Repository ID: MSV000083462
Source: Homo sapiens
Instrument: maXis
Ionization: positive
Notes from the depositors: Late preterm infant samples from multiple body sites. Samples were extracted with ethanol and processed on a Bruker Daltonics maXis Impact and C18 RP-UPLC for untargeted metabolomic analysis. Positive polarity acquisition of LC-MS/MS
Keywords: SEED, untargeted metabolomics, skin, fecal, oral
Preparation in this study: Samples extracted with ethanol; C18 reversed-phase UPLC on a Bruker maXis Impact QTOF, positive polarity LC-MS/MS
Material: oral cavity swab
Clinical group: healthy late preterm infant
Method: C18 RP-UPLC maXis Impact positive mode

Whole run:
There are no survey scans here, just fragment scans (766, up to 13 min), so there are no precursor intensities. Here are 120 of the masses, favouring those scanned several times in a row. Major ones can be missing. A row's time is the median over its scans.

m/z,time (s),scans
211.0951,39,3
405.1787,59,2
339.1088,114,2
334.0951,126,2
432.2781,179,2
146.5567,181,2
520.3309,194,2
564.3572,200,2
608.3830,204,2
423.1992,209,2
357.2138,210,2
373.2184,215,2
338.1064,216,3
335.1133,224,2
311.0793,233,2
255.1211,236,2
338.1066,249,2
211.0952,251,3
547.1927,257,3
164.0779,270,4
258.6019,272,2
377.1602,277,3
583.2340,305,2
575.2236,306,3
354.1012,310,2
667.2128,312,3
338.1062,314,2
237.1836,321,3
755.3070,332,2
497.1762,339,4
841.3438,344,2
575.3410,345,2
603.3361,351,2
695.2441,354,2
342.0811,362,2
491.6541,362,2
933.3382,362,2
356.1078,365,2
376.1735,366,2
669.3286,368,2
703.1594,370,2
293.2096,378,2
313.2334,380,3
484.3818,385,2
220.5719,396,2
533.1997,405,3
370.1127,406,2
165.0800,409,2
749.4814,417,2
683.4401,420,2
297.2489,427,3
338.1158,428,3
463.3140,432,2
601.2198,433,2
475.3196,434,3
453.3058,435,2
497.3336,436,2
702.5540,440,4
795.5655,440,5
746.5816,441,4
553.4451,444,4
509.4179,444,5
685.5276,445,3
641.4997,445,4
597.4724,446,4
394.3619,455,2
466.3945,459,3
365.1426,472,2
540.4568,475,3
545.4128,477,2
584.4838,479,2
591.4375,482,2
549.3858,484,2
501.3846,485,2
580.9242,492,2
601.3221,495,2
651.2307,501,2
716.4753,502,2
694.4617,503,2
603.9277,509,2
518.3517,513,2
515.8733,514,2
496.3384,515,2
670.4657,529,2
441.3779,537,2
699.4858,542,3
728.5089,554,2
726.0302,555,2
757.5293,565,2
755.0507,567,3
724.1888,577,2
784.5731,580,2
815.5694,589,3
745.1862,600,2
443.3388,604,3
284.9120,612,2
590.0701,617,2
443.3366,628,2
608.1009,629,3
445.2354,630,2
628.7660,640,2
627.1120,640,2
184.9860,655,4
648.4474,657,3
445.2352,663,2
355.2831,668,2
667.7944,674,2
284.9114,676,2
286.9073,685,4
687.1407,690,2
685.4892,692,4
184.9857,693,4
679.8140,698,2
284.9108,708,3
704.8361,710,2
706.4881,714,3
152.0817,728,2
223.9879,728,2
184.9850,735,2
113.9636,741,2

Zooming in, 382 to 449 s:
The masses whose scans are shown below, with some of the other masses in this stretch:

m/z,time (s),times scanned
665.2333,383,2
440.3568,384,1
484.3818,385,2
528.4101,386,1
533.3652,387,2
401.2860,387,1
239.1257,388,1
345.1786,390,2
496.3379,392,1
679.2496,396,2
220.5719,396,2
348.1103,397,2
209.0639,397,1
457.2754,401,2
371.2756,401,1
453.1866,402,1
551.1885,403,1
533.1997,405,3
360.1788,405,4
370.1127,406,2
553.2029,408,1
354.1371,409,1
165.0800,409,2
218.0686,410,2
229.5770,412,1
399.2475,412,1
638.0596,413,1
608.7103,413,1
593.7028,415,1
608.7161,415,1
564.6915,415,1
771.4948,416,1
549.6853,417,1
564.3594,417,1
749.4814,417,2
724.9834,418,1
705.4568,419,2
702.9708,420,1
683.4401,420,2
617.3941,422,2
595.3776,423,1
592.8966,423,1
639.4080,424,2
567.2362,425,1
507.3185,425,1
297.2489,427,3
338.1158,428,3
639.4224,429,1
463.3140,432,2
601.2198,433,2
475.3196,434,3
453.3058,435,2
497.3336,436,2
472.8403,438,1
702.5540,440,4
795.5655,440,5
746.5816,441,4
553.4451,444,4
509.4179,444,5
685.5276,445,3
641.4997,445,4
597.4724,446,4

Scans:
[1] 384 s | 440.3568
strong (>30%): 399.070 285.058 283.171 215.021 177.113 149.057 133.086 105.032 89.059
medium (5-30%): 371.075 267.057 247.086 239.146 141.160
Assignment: Best ion formula, uncertain: C22H50NO7+. This scan alone may not settle the call. Some main peaks are unassigned, so the spectrum may be mixed.

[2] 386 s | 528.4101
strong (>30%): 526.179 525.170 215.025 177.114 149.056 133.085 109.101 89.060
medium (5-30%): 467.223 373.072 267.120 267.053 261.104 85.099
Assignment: Best ion formula, uncertain: C26H58NO9+. This scan alone may not settle the call.

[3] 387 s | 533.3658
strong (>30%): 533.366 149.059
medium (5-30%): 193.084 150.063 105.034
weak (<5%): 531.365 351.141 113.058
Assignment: Best ion formula, uncertain: C26H54NaO9+. This ion alone may not settle the call. (p = 0.60).
Peaks: m/z 105.034 C7H5O+; m/z 533.366 C26H54NaO9+ precursor

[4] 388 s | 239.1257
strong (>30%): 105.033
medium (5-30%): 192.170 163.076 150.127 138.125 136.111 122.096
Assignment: Ion C13H19O4+, likely [M+H]+ of C13H18O4; structure open. (p = 0.86). Class: Benzene and substituted derivatives. This scan alone may not settle the call.
Possible structures for C13H18O4 [M+H]+ (probability): 1-(2-hydroxypropoxy)propan-2-yl benzoate, CC(O)COCC(C)OC(=O)c1ccccc1 (10%); 3-(3-hydroxypropoxy)propyl benzoate, O=C(OCCCOCCCO)c1ccccc1 (8%); 2-(2-hydroxypropoxy)propyl benzoate, CC(O)COC(C)COC(=O)c1ccccc1 (6%); 1-(1-hydroxypropan-2-yloxy)propan-2-yl benzoate, CC(CO)OCC(C)OC(=O)c1ccccc1 (4%); 2-(1-hydroxypropan-2-yloxy)propyl benzoate, CC(CO)OC(C)COC(=O)c1ccccc1 (3%); none of these (69%)
Peaks: m/z 105.033 C7H5O+; m/z 163.076 C10H11O2+

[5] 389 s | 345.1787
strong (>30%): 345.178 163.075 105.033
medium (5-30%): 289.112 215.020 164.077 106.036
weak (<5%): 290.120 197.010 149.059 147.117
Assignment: Ion C15H31NaO5P+, likely [M+Na]+ of C15H31O5P; structure open. (p = 0.72). Class: Organic phosphonic acids and derivatives. This scan alone may not settle the call.
Possible structures for C15H31O5P [M+Na]+ (probability): butyl 3-dibutoxyphosphorylpropanoate, CCCCOC(=O)CCP(=O)(OCCCC)OCCCC (33%); butyl 2-dibutoxyphosphorylpropanoate, CCCCOC(=O)C(C)P(=O)(OCCCC)OCCCC (5%); none of these (62%)
Peaks: m/z 105.033 C7H5O+; m/z 345.178 C15H31NaO5P+ precursor

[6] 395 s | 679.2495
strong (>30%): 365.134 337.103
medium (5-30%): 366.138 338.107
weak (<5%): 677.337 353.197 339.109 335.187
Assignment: Best ion formula, uncertain: C38H40NaO10+. This ion alone may not settle the call. (p = 0.67)

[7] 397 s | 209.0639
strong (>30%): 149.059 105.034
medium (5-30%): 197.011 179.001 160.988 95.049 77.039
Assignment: The ion at 105.034 would be the monomer if this is a proton-bound dimer. Formula candidates: C11H13O2S+, score 0.71. If C11H13O2S+: assigned ions: 149.059 C9H9O2+, 105.034 C7H5O+, 95.049 C6H7O+, 77.039 C6H5+. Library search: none.

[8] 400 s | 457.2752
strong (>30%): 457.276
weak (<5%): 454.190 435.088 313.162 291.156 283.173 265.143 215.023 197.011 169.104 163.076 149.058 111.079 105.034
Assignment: [M+Na]+ of C22H42O8; a weak lead is Bis[2-(2-butoxyethoxy)ethyl] hexandioate, CCCCOCCOCCOC(=O)CCCCC(=O)OCCOCCOCCCC or something close to it. This scan alone may not settle the call. (p = 0.61).
Possible structures for C22H42O8 [M+Na]+ (probability): Bis[2-(2-butoxyethoxy)ethyl] hexandioate, CCCCOCCOCCOC(=O)CCCCC(=O)OCCOCCOCCCC (24%); bis[2-(2-butoxyethoxy)ethyl] 2,3-dimethylbutanedioate, CCCCOCCOCCOC(=O)C(C)C(C)C(=O)OCCOCCOCCCC (6%); bis[2-(2-butoxyethoxy)ethyl] 3-methylpentanedioate, CCCCOCCOCCOC(=O)CC(C)CC(=O)OCCOCCOCCCC (5%); none of these (65%)
Peaks: m/z 105.034 C7H5O+; m/z 163.076 C10H11O2+; m/z 265.143 C13H22NaO4+; m/z 283.173 C12H27O7+; m/z 313.162 C14H26NaO6+; m/z 457.276 C22H42NaO8+ precursor

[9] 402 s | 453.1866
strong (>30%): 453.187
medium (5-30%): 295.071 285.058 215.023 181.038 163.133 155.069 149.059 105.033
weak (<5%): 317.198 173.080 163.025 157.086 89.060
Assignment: Best ion formula, uncertain: C24H30NaO7+. This scan alone may not settle the call. (p = 0.70).
Possible structures for C24H30O7 [M+Na]+ (probability): CC(COCCOCCOCC(C)OC(=O)c1ccccc1)OC(=O)c1ccccc1 (16%); none of these (84%)
Peaks: m/z 155.069 C6H12NaO3+; m/z 157.086 C8H13O3+; m/z 163.025 C5H7O6+; m/z 163.133 C8H19O3+; m/z 453.187 C24H30NaO7+ precursor

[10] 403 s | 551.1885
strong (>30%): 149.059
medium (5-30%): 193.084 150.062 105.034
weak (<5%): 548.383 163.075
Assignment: Ion C30H31O10+, likely [M+H]+ of C30H30O10; structure open. This scan alone may not settle the call. (p = 0.76).
Possible structures for C30H30O10 [M+H]+ (probability): O=C(OCCOCCOC(=O)c1ccccc1C(=O)OCCOCCOC(=O)c1ccccc1)c1ccccc1 (in silico) (14%); none of these (86%)
Peaks: m/z 105.034 C7H5O+; m/z 149.059 C9H9O2+; m/z 193.084 C11H13O3+

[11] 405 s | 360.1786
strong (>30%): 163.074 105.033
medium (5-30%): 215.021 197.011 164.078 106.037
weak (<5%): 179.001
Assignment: [M+NH4]+ of C20H22O5; best candidate, uncertain: Di(propylene glycol) dibenzoate, CC(COCC(C)OC(=O)c1ccccc1)OC(=O)c1ccccc1. (p = 0.62). Class: Benzene and substituted derivatives.
Possible structures for C20H22O5 [M+NH4]+ (probability): Di(propylene glycol) dibenzoate, CC(COCC(C)OC(=O)c1ccccc1)OC(=O)c1ccccc1 (62%); 2-(2-benzoyloxypropoxy)propyl benzoate, CC(COC(=O)c1ccccc1)OCC(C)OC(=O)c1ccccc1 (14%); 2-(1-benzoyloxypropan-2-yloxy)propyl benzoate, CC(COC(=O)c1ccccc1)OC(C)COC(=O)c1ccccc1 (6%); 3-(3-benzoyloxypropoxy)propyl benzoate, O=C(OCCCOCCCOC(=O)c1ccccc1)c1ccccc1 (4%); none of these (14%)
Peaks: m/z 105.033 C7H5O+; m/z 163.074 C10H11O2+

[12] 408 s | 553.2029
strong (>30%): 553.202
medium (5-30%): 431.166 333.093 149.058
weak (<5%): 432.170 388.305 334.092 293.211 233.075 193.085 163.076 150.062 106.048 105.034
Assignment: Ion C28H34NaO10+, likely [M+Na]+ of C28H34O10; structure open. (p = 0.74).
Possible structures for C28H34O10 [M+Na]+ (probability): bis[2-(2-benzoyloxyethoxy)ethyl] hexanedioate, O=C(CCCCC(=O)OCCOCCOC(=O)c1ccccc1)OCCOCCOC(=O)c1ccccc1 (7%); O=C(CCC(=O)OCCOCCOC(=O)c1ccccc1)OCCCOCCCOC(=O)c1ccccc1 (in silico) (4%); none of these (89%)
Peaks: m/z 105.034 C7H5O+; m/z 149.058 C7H10NaO2+; m/z 163.076 C10H11O2+; m/z 333.093 C15H18NaO7+; m/z 431.166 C21H28NaO8+; m/z 553.202 C28H34NaO10+ precursor

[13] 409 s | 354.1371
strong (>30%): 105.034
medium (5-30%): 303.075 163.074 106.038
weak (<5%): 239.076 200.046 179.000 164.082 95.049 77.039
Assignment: Formula candidates: C19H21N3O2P+, score 0.70. Top candidate: [M+H]+ of C19H20N3O2P. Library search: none.

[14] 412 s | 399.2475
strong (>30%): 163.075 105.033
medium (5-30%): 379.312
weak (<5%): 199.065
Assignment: [M+H]+ of C18H39O7P; best candidate, uncertain: Tri(butoxyethyl)phosphate, CCCCOCCOP(=O)(OCCOCCCC)OCCOCCCC. This scan alone may not settle the call. (p = 0.66).
Possible structures for C18H39O7P [M+H]+ (probability): Tri(butoxyethyl)phosphate, CCCCOCCOP(=O)(OCCOCCCC)OCCOCCCC (70%); tris[1-(2-methylpropoxy)ethyl] phosphate, CC(C)COC(C)OP(=O)(OC(C)OCC(C)C)OC(C)OCC(C)C (3%); tris[2-(2-methylpropoxy)ethyl] phosphate, CC(C)COCCOP(=O)(OCCOCC(C)C)OCCOCC(C)C (3%); none of these (24%)
Peaks: m/z 105.033 C7H5O+; m/z 163.075 C10H11O2+

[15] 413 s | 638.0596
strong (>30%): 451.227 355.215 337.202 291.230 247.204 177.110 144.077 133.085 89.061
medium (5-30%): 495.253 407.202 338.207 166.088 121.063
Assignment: Low-mass fragments fit 89.061 C4H9O2+. Possible markers: 89.061 (polyethylene glycol unit). No confident formula. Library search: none.

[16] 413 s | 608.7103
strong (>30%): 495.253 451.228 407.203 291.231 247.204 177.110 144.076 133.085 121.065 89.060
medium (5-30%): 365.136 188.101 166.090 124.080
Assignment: Low-mass fragments fit 89.060 C4H9O2+. Possible markers: 89.060 (polyethylene glycol unit). No confident formula. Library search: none.

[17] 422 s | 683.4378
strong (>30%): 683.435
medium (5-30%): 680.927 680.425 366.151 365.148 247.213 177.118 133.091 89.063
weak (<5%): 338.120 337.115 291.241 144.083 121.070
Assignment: Best ion formula, uncertain: C35H64NaO11+. This scan alone may not settle the call.

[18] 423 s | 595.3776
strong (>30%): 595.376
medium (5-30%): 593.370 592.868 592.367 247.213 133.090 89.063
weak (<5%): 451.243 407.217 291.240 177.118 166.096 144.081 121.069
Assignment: Best ion formula, uncertain: C31H56NaO9+. This scan alone may not settle the call.

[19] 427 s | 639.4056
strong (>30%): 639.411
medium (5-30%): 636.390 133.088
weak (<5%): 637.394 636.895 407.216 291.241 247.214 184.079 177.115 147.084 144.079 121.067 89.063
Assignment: Best ion formula, uncertain: C33H60NaO10+. This scan alone may not settle the call.

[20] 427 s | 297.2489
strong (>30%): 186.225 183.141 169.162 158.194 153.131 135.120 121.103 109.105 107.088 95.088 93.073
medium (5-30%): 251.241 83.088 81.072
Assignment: Low-mass fragments fit 81.072 C6H9+. No confident formula. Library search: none.

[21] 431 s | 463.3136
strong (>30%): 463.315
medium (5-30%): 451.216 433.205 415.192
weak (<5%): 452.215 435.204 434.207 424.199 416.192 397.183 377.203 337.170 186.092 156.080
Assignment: Best ion formula, uncertain: C24H44N2NaO5+. This ion alone may not settle the call.

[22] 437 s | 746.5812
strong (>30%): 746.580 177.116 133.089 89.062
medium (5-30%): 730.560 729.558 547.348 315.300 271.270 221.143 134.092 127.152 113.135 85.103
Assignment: Mass differences fit NH3 to 729.558. Low-mass fragments fit 85.103 C6H13+. No confident formula. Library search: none.

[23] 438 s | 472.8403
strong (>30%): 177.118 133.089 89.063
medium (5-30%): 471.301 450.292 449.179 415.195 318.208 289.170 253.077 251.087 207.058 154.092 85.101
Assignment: Low-mass fragments fit 85.101 C6H13+. No confident formula. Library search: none.

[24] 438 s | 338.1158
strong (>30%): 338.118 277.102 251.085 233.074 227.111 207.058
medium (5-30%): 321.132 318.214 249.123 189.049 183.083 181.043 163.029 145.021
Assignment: Formula candidates: C15H20N3O4S+, score 0.14. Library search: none.

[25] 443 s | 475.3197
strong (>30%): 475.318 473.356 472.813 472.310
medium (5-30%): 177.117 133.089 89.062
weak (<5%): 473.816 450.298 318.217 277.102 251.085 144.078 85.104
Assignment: Best ion formula, uncertain: C27H43N2O5+. This spectrum alone may not be enough to confirm it. Some main peaks are unassigned, so the spectrum may be mixed.

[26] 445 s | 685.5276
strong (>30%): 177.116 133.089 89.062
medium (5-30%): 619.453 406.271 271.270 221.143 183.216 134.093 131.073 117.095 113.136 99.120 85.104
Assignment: No confident formula. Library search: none.

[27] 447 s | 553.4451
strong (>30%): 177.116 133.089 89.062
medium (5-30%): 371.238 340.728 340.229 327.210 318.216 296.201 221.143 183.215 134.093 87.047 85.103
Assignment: Best ion formula, uncertain: C28H61N2O8+. This ion alone may not settle the call. (p = 0.88).
Peaks: m/z 296.201 C20H26NO+; m/z 327.210 C13H31N2O7+; m/z 371.238 C15H35N2O8+

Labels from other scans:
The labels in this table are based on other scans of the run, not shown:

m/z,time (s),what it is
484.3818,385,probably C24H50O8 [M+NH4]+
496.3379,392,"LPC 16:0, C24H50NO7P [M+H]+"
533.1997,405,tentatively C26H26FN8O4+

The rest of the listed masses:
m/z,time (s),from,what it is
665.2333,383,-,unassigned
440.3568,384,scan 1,tentatively C22H50NO7+ (the spectrum may be mixed)
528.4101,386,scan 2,tentatively C26H58NO9+
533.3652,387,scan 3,tentatively C26H54NaO9+
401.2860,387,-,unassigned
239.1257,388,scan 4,probably C13H18O4 [M+H]+
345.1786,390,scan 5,probably C15H31O5P [M+Na]+
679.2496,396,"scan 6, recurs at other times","tentatively C38H40NaO10+ (perhaps background, or a peak's tail)"
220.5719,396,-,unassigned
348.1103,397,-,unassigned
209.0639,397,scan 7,unassigned
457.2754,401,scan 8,"tentatively Bis[2-(2-butoxyethoxy)ethyl] hexandioate or an isomer, C22H42O8 [M+Na]+, usually a lab contaminant"
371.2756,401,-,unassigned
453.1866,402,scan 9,tentatively C24H30NaO7+
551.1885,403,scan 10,probably C30H30O10 [M+H]+
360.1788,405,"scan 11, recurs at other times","tentatively Di(propylene glycol) dibenzoate, C20H22O5 [M+NH4]+, usually a lab contaminant (perhaps background, or a peak's tail)"
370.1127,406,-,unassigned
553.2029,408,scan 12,probably C28H34O10 [M+Na]+
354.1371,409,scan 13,unassigned
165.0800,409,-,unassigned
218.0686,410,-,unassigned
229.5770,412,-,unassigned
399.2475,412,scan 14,"tentatively Tri(butoxyethyl)phosphate, C18H39O7P [M+H]+, usually a lab contaminant"
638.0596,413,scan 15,unassigned
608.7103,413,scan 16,unassigned
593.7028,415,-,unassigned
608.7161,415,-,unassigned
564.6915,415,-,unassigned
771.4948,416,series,"probably a PEG-type polymer or detergent, one of a series 44.026 Da apart in neutral mass"
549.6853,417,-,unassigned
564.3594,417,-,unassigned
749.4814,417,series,"probably a PEG-type polymer or detergent, one of a series 44.026 Da apart in neutral mass"
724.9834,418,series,"probably a PEG-type polymer or detergent, one of a series 44.026 Da apart in neutral mass"
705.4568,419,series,"probably a PEG-type polymer or detergent, one of a series 44.026 Da apart in neutral mass"
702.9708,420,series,"probably a PEG-type polymer or detergent, one of a series 44.026 Da apart in neutral mass"
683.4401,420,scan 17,"tentatively C35H64NaO11+, in a PEG-type series, so probably a contaminant"
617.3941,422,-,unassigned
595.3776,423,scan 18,tentatively C31H56NaO9+
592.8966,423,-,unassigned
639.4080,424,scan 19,tentatively C33H60NaO10+
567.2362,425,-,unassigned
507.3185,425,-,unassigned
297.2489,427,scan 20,unassigned
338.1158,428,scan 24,unassigned
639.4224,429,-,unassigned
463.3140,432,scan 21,tentatively C24H44N2NaO5+
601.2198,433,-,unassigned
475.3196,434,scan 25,tentatively C27H43N2O5+ (the spectrum may be mixed)
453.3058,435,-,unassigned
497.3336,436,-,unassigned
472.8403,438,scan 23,unassigned
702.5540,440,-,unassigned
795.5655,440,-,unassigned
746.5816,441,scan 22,unassigned
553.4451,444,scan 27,tentatively C28H61N2O8+
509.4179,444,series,"probably a PEG-type polymer or detergent, one of a series 44.026 Da apart in neutral mass"
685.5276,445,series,"probably a PEG-type polymer or detergent, one of a series 44.026 Da apart in neutral mass"
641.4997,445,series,"probably a PEG-type polymer or detergent, one of a series 44.026 Da apart in neutral mass"
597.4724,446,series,"probably a PEG-type polymer or detergent, one of a series 44.026 Da apart in neutral mass"